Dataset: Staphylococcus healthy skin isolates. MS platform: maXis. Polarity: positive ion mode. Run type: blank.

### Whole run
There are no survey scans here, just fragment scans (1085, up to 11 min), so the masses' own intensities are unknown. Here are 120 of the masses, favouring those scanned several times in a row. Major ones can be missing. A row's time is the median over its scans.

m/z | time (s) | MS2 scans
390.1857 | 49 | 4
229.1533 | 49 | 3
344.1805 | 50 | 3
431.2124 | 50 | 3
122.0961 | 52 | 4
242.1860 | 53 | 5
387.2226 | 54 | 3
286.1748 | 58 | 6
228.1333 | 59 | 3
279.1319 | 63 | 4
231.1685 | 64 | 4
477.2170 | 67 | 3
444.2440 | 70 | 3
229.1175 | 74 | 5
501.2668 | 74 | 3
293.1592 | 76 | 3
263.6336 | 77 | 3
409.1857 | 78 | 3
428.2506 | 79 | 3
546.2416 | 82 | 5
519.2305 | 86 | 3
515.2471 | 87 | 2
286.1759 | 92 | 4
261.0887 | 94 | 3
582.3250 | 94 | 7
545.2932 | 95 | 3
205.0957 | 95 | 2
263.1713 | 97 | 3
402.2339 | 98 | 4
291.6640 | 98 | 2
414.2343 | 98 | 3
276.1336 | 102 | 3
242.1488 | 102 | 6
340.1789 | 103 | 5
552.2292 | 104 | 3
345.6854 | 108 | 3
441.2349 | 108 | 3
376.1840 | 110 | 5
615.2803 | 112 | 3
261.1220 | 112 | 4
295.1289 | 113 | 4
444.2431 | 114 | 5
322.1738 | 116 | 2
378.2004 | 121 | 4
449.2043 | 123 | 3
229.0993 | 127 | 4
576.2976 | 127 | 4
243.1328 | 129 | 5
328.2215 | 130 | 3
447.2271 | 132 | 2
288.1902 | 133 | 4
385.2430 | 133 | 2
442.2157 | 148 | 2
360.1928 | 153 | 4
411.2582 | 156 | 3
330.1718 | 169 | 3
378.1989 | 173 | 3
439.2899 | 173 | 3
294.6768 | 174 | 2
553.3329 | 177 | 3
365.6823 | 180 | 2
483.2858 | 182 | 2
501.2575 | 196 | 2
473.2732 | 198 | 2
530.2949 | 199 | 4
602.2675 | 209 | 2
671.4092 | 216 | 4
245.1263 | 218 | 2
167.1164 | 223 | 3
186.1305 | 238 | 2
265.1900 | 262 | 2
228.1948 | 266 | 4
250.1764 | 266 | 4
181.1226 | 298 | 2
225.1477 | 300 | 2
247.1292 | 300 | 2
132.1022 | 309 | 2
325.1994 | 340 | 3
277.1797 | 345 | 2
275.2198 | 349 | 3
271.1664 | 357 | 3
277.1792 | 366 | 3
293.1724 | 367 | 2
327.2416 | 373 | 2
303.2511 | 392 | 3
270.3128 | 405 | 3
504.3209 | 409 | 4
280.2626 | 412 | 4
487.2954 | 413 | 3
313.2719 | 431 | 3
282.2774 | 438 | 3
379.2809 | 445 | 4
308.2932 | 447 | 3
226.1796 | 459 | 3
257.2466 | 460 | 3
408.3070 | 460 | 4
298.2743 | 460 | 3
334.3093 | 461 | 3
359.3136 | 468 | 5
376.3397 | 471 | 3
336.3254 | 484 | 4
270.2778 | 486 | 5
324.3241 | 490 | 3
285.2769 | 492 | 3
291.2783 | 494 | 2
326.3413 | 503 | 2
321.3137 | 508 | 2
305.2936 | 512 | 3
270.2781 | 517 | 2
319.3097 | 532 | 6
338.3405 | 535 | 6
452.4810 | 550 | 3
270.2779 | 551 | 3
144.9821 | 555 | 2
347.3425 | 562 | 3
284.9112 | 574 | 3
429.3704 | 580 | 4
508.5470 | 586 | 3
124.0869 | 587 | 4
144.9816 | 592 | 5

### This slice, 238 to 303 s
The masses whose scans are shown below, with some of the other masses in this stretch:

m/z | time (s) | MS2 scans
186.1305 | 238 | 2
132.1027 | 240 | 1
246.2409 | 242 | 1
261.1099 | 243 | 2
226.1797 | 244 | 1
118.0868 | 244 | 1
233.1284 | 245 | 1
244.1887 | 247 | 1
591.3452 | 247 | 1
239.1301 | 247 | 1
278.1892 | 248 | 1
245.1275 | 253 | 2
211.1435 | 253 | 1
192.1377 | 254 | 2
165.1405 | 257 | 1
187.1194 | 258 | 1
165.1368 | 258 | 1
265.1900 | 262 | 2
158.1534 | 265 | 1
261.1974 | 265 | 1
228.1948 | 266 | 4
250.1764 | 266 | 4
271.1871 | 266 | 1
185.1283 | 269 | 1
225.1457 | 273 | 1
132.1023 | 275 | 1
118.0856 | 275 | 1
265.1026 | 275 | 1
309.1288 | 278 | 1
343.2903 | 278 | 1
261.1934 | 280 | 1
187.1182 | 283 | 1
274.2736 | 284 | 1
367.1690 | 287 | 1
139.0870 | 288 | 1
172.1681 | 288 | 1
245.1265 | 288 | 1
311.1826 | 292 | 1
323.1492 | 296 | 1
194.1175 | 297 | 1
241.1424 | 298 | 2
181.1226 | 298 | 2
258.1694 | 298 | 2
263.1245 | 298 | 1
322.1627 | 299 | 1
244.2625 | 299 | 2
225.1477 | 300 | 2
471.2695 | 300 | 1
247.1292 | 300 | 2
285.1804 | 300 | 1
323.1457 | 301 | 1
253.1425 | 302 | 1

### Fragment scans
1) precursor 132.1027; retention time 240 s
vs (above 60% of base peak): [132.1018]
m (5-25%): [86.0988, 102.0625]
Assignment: Composition C6H14NO2+; not identified further. A better scan would help confirm this.

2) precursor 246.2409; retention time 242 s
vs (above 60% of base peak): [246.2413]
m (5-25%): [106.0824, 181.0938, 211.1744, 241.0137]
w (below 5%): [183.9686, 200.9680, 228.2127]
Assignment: Best ion formula, uncertain: C14H32NO2+. A better scan would help confirm this.

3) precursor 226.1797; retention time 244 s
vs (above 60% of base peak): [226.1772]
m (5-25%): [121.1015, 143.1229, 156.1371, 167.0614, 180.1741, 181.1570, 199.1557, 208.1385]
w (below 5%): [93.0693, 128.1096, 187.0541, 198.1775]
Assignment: Fragment formulas: 180.1741 C12H22N+, 156.1371 C9H18NO+. Best ion formula, uncertain: C13H24NO2+. Confidence 0.71.

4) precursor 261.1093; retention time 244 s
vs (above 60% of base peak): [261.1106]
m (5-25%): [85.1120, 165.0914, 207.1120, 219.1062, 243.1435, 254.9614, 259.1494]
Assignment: Composition C13H18NaO4+; not identified further. This ion alone may not settle the call.

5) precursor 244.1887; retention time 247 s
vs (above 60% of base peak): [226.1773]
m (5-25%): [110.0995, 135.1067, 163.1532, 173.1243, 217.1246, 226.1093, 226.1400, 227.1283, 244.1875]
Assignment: Ion C13H26NO3+, likely [M+H]+ of C13H25NO3; structure open. A better scan would help confirm this. Confidence 0.91.

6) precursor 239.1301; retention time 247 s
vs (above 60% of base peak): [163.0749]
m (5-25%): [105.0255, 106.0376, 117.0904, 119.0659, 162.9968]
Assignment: Ion C13H19O4+, likely [M+H]+ of C13H18O4; structure open. A better scan would help confirm this. Confidence 0.89.
Chance of each structure for C13H18O4 [M+H]+: 1-(2-hydroxypropoxy)propan-2-yl benzoate, CC(O)COCC(C)OC(=O)c1ccccc1 29%; 3-(3-hydroxypropoxy)propyl benzoate, O=C(OCCCOCCCO)c1ccccc1 10%; 2-(2-hydroxypropoxy)propyl benzoate, CC(O)COC(C)COC(=O)c1ccccc1 5%; 1-(1-hydroxypropan-2-yloxy)propan-2-yl benzoate, CC(CO)OCC(C)OC(=O)c1ccccc1 5%; 2-(1-hydroxypropan-2-yloxy)propyl benzoate, CC(CO)OC(C)COC(=O)c1ccccc1 3%; not listed 48%

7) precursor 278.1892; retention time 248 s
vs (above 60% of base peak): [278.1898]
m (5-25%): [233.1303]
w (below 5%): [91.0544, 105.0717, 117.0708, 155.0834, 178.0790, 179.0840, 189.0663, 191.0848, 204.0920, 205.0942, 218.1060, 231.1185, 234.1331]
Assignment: Composition C20H24N+; not identified further. A better scan would help confirm this. Confidence 0.96.

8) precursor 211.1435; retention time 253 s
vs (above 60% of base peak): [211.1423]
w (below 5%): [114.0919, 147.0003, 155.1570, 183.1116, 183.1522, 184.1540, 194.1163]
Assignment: Peaks explained: 194.1163 C11H16NO2+, 183.1116 C9H15N2O2+, 114.0919 C6H12NO+. Tentatively Cyclo(proline-leucine), CC(C)CC1NC(=O)C2CCCN2C1=O or a related isomer (C11H18N2O2, [M+H]+).

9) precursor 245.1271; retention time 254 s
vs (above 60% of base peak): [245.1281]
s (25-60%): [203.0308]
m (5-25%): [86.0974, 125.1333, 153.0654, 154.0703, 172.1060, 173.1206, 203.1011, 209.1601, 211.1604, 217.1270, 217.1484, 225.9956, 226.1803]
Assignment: Composition C14H17N2O2+; not identified further. A better scan would help confirm this.

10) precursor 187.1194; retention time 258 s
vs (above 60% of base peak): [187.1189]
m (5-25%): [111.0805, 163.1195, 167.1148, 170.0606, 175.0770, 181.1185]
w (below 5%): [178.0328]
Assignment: Best ion formula, uncertain: C10H16N2Na+. This ion alone may not settle the call.

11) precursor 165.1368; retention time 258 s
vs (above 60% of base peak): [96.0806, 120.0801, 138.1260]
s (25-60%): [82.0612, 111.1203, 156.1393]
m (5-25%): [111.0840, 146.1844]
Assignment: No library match. Candidate ion formulas, none certain: C10H17N2+ 0.20. Precursor loses HCN to 138.1260, C2H7N to 120.0801.

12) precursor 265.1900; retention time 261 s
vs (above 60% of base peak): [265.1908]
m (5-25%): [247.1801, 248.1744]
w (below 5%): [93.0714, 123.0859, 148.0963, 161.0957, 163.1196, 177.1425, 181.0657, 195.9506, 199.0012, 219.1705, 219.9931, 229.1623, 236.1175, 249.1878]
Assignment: Fragment formulas: 247.1801 C15H23N2O+, 161.0957 C11H13O+, 93.0714 C7H9+. Best ion formula, uncertain: C15H25N2O2+.

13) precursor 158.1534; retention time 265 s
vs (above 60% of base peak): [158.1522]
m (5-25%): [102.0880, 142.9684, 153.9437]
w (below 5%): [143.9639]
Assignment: Best ion formula, uncertain: C9H20NO+. A better scan would help confirm this.

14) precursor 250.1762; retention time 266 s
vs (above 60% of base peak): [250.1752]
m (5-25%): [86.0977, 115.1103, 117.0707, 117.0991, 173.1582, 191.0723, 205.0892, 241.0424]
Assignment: Composition C13H25NNaO2+; not identified further. This ion alone may not settle the call.

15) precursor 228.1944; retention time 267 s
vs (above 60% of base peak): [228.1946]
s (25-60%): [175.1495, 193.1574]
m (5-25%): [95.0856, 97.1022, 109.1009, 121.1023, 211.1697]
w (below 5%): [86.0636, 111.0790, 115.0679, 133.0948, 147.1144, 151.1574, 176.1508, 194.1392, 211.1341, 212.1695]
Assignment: Assigned ions: 211.1697 C13H23O2+, 193.1574 C13H21O+, 175.1495 C13H19+, 121.1023 C9H13+, 109.1009 C8H13+, 95.0856 C7H11+. Composition C13H26NO2+; not identified further. Confidence 0.98.

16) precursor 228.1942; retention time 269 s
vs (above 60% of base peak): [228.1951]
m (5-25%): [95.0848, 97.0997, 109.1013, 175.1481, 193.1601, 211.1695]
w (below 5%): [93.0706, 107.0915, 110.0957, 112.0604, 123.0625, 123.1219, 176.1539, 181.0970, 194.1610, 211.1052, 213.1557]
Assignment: Fragment formulas: 193.1601 C13H21O+, 95.0848 C7H11+. Composition C13H26NO2+; not identified further. Confidence 0.97.

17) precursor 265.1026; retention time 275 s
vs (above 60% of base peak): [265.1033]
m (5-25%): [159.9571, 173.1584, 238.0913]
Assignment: Best ion formula, uncertain: C12H18NaO5+. This ion alone may not settle the call.

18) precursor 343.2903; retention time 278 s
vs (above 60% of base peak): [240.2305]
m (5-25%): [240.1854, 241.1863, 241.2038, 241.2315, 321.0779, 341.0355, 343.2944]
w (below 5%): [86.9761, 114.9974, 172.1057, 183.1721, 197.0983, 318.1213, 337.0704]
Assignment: Composition C19H39N2O3+; not identified further. Confidence 0.97. Likely class: Carboxylic acids and derivatives. A better scan would help confirm this.

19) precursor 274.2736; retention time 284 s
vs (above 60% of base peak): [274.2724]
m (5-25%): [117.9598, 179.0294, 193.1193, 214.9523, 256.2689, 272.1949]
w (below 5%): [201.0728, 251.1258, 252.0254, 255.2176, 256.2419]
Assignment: Best ion formula, uncertain: C16H36NO2+. A better scan would help confirm this.

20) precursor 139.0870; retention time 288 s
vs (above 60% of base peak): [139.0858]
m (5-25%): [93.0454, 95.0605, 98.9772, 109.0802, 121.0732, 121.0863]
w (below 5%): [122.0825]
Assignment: Assigned product ions: 95.0605 C5H7N2+, 93.0454 C5H5N2+. Ion C7H11N2O+, likely [M+H]+ of C7H10N2O; structure open.

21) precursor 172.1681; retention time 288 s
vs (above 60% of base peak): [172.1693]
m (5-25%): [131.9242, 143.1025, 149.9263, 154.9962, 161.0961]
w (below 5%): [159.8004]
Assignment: Best ion formula, uncertain: C10H22NO+. A better scan would help confirm this.

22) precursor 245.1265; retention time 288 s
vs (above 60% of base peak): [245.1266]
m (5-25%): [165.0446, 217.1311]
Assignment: Tentatively cyclo(L-Phe-D-Pro), O=C1NC(Cc2ccccc2)C(=O)N2CCCC12 or a related isomer (C14H16N2O2, [M+H]+). A better scan would help confirm this. Confidence 0.55.

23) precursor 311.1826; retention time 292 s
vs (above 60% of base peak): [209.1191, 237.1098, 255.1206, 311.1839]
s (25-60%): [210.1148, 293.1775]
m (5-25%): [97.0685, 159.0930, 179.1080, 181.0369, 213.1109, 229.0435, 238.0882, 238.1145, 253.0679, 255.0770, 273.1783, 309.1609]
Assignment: Ion C17H27O5+, likely [M+H]+ of C17H26O5; structure open. A better scan would help confirm this. Confidence 0.76.

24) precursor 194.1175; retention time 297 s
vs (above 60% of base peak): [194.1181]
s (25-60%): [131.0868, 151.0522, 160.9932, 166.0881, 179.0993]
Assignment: Best ion formula, uncertain: C11H16NO2+.

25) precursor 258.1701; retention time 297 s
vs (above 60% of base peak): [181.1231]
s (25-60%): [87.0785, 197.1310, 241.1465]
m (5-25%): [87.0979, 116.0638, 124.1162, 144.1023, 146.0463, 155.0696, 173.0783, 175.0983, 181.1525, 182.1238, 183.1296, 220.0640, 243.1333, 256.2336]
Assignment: Assigned product ions: 181.1231 C11H17O2+, 87.0785 C5H11O+. Best ion formula, uncertain: C13H24NO4+. Confidence 0.56.

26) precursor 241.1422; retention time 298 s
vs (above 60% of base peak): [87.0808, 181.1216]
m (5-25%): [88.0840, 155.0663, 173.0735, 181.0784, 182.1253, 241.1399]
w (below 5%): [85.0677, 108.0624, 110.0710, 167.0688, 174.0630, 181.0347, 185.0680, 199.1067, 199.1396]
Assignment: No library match. Candidate ion formulas, none certain: C13H21O4+ 0.35. Precursor loses C2H4O2 to 181.1216.

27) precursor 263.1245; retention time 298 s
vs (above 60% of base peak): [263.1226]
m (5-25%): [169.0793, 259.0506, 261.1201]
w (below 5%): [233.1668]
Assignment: Composition C13H20NaO4+; not identified further. This ion alone may not settle the call.

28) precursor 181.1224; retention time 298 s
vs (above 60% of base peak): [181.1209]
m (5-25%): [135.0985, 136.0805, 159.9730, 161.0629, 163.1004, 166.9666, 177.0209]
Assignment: Best ion formula, uncertain: C11H17O2+. A better scan would help confirm this.

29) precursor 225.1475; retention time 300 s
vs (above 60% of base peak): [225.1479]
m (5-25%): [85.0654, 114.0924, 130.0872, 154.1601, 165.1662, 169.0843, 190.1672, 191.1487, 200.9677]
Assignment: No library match. Formula: undetermined. Precursor loses C4H8 to 169.0843.

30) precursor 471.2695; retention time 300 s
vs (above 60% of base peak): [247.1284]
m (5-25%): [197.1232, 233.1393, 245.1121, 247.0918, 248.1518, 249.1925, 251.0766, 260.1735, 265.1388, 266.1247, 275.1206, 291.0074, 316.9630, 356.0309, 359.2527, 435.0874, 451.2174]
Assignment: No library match. Candidate ion formulas, none certain: C23H39N2O8+ 0.08.

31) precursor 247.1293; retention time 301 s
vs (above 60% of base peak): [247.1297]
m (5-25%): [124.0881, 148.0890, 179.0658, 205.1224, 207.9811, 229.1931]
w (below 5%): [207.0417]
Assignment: Best ion formula, uncertain: C11H23N2S2+. This ion alone may not settle the call.

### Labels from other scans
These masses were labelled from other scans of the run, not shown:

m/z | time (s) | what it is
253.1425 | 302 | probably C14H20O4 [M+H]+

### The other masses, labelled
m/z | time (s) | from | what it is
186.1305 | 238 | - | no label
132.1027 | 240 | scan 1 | probably C6H14NO2+
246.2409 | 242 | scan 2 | tentatively C14H32NO2+
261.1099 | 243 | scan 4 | probably C13H18NaO4+
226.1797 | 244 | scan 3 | tentatively C13H24NO2+
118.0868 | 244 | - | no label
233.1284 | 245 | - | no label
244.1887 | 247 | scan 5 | probably C13H25NO3 [M+H]+
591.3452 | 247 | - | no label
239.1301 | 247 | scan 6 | probably C13H18O4 [M+H]+
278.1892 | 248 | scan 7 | probably C20H24N+
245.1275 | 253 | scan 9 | probably C14H17N2O2+
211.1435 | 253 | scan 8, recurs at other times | tentatively Cyclo(proline-leucine) or an isomer, C11H18N2O2 [M+H]+ (perhaps background, or a peak's tail)
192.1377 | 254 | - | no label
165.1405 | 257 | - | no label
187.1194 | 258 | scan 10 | tentatively C10H16N2Na+
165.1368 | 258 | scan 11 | no label
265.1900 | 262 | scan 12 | tentatively C15H25N2O2+
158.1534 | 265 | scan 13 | tentatively C9H20NO+
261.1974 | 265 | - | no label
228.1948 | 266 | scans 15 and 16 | C13H26NO2+
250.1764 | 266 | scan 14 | probably C13H25NNaO2+
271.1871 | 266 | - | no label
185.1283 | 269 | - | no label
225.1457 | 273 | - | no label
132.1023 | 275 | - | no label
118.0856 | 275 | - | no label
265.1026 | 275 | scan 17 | tentatively C12H18NaO5+
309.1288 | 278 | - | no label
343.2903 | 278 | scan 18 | probably C19H39N2O3+
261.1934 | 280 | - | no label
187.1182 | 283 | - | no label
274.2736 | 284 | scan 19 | tentatively C16H36NO2+
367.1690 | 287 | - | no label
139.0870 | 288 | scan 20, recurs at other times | probably C7H10N2O [M+H]+ (perhaps background, or a peak's tail)
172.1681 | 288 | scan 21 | tentatively C10H22NO+
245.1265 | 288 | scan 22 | tentatively cyclo(L-Phe-D-Pro) or an isomer, C14H16N2O2 [M+H]+
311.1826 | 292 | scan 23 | probably C17H26O5 [M+H]+
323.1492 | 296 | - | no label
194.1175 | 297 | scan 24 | tentatively C11H16NO2+
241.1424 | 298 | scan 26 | no label
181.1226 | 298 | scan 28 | tentatively C11H17O2+
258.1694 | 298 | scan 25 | tentatively C13H24NO4+
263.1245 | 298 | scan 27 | probably C13H20NaO4+
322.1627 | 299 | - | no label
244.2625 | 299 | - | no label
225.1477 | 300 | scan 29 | no label
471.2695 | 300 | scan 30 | no label
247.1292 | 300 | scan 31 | tentatively C11H23N2S2+
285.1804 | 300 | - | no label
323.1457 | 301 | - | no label